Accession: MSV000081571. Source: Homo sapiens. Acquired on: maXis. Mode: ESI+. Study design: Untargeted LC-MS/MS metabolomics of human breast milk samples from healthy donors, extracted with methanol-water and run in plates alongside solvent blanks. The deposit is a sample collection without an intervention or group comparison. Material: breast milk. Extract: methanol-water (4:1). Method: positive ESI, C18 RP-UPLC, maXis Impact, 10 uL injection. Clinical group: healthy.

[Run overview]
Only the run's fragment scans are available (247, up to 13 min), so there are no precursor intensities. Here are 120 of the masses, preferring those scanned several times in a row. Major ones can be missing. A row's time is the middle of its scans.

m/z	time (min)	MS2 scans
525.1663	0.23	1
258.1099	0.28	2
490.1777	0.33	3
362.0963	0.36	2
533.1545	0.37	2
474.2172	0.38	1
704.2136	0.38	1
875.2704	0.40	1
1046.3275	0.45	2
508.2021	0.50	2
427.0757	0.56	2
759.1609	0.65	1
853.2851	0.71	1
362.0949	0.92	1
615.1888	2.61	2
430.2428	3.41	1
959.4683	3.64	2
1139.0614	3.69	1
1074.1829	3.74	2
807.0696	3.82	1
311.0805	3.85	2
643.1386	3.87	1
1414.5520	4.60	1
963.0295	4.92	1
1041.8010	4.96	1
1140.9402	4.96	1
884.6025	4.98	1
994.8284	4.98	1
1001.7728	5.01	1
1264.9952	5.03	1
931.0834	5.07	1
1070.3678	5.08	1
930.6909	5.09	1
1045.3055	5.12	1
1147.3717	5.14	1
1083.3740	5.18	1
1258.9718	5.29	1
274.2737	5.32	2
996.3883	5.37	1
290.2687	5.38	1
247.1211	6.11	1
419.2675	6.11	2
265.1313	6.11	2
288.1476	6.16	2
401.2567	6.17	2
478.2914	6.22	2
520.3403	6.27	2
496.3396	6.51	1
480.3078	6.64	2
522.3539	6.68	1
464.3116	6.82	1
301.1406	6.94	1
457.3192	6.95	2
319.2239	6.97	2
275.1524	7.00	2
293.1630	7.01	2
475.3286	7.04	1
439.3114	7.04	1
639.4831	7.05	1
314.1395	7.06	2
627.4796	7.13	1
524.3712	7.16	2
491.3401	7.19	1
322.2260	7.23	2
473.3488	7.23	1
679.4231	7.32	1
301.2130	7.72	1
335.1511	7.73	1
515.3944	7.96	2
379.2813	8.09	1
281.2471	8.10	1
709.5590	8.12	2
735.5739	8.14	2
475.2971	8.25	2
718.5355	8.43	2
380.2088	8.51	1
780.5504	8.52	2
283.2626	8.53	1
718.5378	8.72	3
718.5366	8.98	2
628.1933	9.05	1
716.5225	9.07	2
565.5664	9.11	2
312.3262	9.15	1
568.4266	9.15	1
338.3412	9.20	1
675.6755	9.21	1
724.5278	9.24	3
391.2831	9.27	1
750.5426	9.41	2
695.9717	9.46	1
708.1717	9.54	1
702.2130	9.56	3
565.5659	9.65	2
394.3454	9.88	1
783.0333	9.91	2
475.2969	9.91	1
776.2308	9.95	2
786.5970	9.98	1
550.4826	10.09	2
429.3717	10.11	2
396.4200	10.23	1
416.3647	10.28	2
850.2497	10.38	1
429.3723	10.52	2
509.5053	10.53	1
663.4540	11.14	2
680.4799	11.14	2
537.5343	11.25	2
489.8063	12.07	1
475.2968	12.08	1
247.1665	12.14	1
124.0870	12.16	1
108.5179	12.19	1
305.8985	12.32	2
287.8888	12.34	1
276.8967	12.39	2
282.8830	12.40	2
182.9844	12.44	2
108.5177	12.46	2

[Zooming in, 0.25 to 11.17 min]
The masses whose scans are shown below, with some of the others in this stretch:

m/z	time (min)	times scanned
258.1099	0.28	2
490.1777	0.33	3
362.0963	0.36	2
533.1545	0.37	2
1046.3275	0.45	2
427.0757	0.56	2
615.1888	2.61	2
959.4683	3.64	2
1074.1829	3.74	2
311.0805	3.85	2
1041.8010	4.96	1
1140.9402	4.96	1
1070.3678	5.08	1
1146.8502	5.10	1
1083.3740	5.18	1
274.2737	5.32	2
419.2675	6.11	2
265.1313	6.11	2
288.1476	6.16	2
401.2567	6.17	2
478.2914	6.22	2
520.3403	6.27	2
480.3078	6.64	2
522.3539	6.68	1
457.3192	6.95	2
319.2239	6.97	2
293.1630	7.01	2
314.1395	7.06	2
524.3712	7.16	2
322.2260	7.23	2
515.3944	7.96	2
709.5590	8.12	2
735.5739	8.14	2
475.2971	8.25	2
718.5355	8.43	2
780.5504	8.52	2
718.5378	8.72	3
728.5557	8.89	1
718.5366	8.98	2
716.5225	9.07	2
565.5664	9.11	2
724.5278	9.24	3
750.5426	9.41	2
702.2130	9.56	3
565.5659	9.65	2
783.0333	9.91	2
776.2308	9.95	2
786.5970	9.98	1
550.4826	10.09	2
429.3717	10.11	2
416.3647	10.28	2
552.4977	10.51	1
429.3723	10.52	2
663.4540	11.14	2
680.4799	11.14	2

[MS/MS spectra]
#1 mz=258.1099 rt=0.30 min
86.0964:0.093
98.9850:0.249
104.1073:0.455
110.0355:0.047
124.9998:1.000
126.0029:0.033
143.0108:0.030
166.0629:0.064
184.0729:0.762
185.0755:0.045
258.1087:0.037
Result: Neutral formula C8H20NO6P ([M+H]+); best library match Glycero-3-phosphocholine, SMILES C[N+](C)(C)CCOP(=O)([O-])OCC(O)CO.
Peak assignments: 86.0964: C5H12N+; 98.9850: H4O4P+; 104.1073: C5H14NO+ choline; 124.9998: C2H6O4P+; 166.0629: C5H13NO3P+ (piece *P(=O)([O-])OCC[N+](C)(C)C); 184.0729: C5H15NO4P+ phosphocholine head group; 258.1087: C8H21NO6P+ precursor

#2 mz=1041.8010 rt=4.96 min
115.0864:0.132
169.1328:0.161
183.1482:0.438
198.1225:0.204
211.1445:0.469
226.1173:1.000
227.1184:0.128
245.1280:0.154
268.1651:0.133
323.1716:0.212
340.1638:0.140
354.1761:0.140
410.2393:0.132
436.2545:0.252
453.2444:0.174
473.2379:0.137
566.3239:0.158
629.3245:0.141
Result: Low-mass fragments fit 115.0864 C5H11N2O+.

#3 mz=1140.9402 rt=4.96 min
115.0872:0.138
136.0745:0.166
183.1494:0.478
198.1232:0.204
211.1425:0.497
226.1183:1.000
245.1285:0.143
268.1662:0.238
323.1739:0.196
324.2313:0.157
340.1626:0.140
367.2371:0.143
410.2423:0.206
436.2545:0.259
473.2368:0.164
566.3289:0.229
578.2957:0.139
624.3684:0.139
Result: Low-mass fragments fit 115.0872 C5H11N2O+.

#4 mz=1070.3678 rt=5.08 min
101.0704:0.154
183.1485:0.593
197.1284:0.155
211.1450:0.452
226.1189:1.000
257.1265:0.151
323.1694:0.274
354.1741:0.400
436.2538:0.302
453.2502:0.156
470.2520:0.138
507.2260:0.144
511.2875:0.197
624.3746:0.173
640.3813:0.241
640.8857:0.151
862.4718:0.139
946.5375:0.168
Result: Low-mass fragments fit 101.0704 C4H9N2O+.

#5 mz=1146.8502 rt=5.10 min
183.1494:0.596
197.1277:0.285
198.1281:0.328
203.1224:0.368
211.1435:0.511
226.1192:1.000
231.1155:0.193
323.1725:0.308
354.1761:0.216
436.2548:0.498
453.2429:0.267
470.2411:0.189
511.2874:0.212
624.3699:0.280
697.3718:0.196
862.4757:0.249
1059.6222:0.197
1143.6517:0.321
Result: Unassigned.

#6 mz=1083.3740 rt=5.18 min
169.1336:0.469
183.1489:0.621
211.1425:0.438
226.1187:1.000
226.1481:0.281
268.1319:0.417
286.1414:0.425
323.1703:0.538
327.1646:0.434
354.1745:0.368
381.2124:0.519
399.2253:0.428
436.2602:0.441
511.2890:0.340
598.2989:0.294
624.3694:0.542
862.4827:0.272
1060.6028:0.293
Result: Low-mass fragments fit 169.1336 C9H17N2O+.

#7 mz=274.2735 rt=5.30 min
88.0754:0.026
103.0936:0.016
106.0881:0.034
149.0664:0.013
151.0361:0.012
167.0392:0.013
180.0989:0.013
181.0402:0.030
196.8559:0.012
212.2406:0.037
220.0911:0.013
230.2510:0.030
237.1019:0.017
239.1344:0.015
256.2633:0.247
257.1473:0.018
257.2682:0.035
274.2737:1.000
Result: C16H36NO2+; most likely C16H35NO2 as [M+H]+. No structure assigned.
Peak assignments: 88.0754: C4H10NO+; 256.2633: C16H34NO+ (loss of H2O); 274.2737: C16H36NO2+ precursor
Possible structures (probability): Palmitic acid, CCCCCCCCCCCCCCCC(=O)O as [M+NH4]+ 0.17; Lauryldiethanolamine, CCCCCCCCCCCCN(CCO)CCO as [M+H]+ 0.06; none of these 0.77

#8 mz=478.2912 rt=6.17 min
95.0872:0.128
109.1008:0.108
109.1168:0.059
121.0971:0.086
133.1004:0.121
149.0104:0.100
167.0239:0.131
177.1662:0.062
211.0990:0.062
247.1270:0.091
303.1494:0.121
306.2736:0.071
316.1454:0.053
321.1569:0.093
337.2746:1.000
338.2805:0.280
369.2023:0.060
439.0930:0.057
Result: LPE 18:2, C23H44NO7P, [M+H]+; lysophosphatidylethanolamine by its class-specific fragments.
Peak assignments: 109.1008: C8H13+; 133.1004: C10H13+; 337.2746: C21H37O3+; 369.2023: C16H34O7P+

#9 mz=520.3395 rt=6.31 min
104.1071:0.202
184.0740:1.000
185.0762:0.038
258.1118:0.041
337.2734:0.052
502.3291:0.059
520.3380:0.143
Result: LPC 18:2, C26H50NO7P, [M+H]+; lysophosphatidylcholine by its class-specific fragments. The chain is known only by its carbons and double bonds.
Peak assignments: 104.1071: C5H14NO+; 184.0740: C5H15NO4P+; 258.1118: C15H16NO3+; 337.2734: C21H37O3+; 502.3291: C26H49NO6P+ (loss of H2O); 520.3380: C26H51NO7P+ precursor

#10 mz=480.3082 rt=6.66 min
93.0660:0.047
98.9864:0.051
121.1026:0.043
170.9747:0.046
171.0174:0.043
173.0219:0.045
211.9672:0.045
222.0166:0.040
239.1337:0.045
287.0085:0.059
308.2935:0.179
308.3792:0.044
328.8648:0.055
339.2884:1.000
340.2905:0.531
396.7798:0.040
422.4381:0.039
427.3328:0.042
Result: Level 3: LPE 18:1 | C23H46NO7P | [M+H]+. The chain is known only by its carbons and double bonds.
Peak assignments: 173.0219: C3H10O6P+; 308.2935: C20H38NO+; 339.2884: C21H39O3+

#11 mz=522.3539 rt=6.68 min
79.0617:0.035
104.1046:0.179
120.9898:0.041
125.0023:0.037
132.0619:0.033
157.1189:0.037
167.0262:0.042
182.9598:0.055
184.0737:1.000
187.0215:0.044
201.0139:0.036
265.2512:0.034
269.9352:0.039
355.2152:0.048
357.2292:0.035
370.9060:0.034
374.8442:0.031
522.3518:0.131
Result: Ion formula C26H53NO7P+; adduct and structure open.
Peak assignments: 184.0737: C5H15NO4P+; 522.3518: C26H53NO7P+ precursor

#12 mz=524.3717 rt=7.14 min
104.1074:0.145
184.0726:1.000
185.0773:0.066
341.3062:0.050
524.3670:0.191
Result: Level 3: LPC 18:0 | C26H54NO7P | [M+H]+.
Peak assignments: 104.1074: C5H14NO+; 184.0726: C5H15NO4P+; 341.3062: C21H41O3+; 524.3670: C26H55NO7P+ precursor

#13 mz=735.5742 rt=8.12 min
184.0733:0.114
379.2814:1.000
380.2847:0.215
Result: Ion formula C42H80NaO8+; adduct and structure open.
Peak assignments: 379.2814: C21H40NaO4+

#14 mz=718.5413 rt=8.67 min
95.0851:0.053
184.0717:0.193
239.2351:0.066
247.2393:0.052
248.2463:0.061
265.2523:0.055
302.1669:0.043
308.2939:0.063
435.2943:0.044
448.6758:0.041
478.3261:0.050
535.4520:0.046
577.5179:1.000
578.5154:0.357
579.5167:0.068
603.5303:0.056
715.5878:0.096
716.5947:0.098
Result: Ion formula C39H77NO8P+; adduct and structure open.
Peak assignments: 95.0851: C7H11+; 265.2523: C18H33O+; 308.2939: C20H38NO+; 535.4520: C37H59O2+; 577.5179: C37H69O4+; 578.5154: C36H68NO4+

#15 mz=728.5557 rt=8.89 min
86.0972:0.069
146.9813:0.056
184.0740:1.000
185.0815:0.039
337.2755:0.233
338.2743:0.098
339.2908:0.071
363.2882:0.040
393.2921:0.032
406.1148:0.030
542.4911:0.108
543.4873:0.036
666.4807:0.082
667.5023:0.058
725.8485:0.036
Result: Ion formula C41H79NO7P+; adduct and structure open. Class: Glycerophospholipids.
Peak assignments: 86.0972: C5H12N+; 184.0740: C5H15NO4P+; 339.2908: C21H39O3+; 542.4911: C36H64NO2+

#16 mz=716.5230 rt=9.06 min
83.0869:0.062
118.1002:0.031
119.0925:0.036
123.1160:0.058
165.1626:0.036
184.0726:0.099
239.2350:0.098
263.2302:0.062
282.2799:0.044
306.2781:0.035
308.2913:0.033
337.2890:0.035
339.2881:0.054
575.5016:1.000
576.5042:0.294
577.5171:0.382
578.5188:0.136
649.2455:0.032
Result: Ion formula C39H75NO8P+; adduct and structure open. Class: Glycerophospholipids.
Peak assignments: 123.1160: C9H15+; 184.0726: C5H15NO4P+; 282.2799: C18H36NO+; 339.2881: C21H39O3+; 575.5016: C37H67O4+; 577.5171: C37H69O4+

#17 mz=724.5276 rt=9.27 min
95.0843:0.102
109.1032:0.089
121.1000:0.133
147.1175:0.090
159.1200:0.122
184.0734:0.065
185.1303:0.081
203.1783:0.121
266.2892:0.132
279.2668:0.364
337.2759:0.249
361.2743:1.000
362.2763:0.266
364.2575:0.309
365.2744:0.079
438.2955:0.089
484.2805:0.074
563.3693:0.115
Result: Ion formula C41H75NO7P+; adduct and structure open.
Peak assignments: 147.1175: C11H15+; 184.0734: C5H15NO4P+; 203.1783: C15H23+; 279.2668: C19H35O+; 337.2759: C24H35N+•; 361.2743: C23H37O3+; 438.2955: C21H45NO6P+; 484.2805: C25H43NO6P+

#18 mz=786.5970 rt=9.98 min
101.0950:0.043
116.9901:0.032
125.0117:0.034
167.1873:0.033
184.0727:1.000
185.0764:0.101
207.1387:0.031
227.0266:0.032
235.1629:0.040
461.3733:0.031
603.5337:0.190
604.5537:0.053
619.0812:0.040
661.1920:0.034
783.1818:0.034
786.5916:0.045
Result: Lipid: PC 36:2 (C44H84NO8P, [M+H]+). Only the total of carbons and double bonds is known.
Peak assignments: 184.0727: C5H15NO4P+; 603.5337: C39H71O4+; 786.5916: C44H85NO8P+ precursor

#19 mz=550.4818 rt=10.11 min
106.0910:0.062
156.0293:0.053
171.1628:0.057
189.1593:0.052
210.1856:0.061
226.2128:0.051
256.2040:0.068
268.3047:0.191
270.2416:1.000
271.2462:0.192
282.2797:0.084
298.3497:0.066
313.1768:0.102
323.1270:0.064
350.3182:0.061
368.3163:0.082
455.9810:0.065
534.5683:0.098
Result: Ion formula probably C34H64NO4+.
Peak assignments: 156.0293: C6H6NO4+; 210.1856: C13H24NO+; 270.2416: C16H32NO2+; 282.2797: C18H36NO+; 368.3163: C22H42NO3+

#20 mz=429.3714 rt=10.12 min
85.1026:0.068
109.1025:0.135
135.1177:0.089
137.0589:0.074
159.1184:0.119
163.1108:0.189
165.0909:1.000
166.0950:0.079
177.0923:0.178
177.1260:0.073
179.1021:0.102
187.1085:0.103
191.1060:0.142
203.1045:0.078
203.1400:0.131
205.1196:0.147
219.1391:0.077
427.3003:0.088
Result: Ion formula C29H49O2+; adduct and structure open.
Peak assignments: 135.1177: C10H15+; 137.0589: C8H9O2+; 163.1108: C11H15O+; 165.0909: C10H13O2+; 191.1060: C12H15O2+

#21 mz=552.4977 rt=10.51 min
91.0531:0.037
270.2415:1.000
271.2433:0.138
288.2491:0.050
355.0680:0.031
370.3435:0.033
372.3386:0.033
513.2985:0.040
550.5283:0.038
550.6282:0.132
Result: Ranked ion formulas (unconfirmed): C34H66NO4+, score 0.38.

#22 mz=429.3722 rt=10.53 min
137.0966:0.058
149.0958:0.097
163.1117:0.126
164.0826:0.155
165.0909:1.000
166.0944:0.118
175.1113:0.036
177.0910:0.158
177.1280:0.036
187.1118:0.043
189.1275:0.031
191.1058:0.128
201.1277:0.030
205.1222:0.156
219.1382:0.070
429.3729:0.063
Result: C29H49O2+; most likely C29H48O2 as [M+H]+. No structure assigned.
Peak assignments: 137.0966: C9H13O+; 149.0958: C10H13O+; 163.1117: C11H15O+; 164.0826: C10H12O2+•; 165.0909: C10H13O2+; 177.0910: C11H13O2+; 187.1118: C13H15O+; 191.1058: C12H15O2+; 205.1222: C13H17O2+; 219.1382: C14H19O2+; 429.3729: C29H49O2+ precursor

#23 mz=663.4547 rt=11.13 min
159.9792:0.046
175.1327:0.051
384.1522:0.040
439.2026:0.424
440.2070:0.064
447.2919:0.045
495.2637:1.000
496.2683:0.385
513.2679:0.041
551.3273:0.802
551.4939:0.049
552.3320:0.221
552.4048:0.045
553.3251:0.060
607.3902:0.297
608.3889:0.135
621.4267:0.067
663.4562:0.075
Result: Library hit: Tris(2,4-di-tert-butylphenyl)phosphate; C42H63O4P; [M+H]+; CC(C)(C)c1ccc(OP(=O)(Oc2ccc(C(C)(C)C)cc2C(C)(C)C)Oc2ccc(C(C)(C)C)cc2C(C)(C)C)c(C(C)(C)C)c1.
Peak assignments: 439.2026: C26H32O4P+; 495.2637: C30H40O4P+; 551.3273: C34H48O4P+; 607.3902: C38H56O4P+ (loss of C4H8); 663.4562: C42H64O4P+ precursor

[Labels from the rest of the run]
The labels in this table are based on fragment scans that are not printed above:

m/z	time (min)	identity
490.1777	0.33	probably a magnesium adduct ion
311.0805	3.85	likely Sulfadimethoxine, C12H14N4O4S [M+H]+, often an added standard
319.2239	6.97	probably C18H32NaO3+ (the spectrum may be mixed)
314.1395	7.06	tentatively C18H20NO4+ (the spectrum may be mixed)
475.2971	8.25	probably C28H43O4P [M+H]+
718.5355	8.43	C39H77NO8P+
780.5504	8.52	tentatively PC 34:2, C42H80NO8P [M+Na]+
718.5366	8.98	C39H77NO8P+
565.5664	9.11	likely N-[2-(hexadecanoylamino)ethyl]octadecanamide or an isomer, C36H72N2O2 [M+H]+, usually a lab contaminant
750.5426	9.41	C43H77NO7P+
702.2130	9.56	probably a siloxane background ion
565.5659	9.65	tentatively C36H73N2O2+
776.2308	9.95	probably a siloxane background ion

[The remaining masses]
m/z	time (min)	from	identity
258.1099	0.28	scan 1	putatively Glycero-3-phosphocholine, C8H20NO6P [M+H]+
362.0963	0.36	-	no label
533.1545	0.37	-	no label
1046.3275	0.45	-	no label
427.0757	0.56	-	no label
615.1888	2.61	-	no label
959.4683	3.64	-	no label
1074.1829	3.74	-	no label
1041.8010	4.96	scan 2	no label
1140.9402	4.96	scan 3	no label
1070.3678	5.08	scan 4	no label
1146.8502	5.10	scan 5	no label
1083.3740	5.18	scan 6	no label
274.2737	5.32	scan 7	probably C16H35NO2 [M+H]+
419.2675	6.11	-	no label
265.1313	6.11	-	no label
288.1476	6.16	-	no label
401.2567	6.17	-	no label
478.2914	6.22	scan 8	LPE 18:2, C23H44NO7P [M+H]+
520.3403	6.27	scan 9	LPC 18:2, C26H50NO7P [M+H]+
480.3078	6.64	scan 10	LPE 18:1, C23H46NO7P [M+H]+
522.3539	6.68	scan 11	C26H53NO7P+
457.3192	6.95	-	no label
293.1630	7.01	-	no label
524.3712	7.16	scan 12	LPC 18:0, C26H54NO7P [M+H]+
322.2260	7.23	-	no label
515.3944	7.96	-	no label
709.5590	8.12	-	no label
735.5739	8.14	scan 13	C42H80NaO8+
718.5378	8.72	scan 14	C39H77NO8P+
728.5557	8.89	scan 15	C41H79NO7P+
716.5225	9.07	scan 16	C39H75NO8P+
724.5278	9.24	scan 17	C41H75NO7P+
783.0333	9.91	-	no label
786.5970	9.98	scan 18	PC 36:2, C44H84NO8P [M+H]+
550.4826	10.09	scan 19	tentatively C34H64NO4+
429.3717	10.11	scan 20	C29H49O2+
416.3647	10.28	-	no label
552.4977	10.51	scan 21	no label
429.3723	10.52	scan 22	probably C29H48O2 [M+H]+
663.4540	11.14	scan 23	putatively Tris(2,4-di-tert-butylphenyl)phosphate, C42H63O4P [M+H]+, usually a lab contaminant
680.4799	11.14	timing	probably [M+NH4]+ of the molecule that gives 663.4540 (putatively Tris(2,4-di-tert-butylphenyl)phosphate), usually a lab contaminant

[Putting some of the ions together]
- At 11.14 min, 2 masses probably come from one molecule, putatively Tris(2,4-di-tert-butylphenyl)phosphate (C42H63O4P), usually a lab contaminant: 663.4540 [M+H]+ and 680.4799 [M+NH4]+.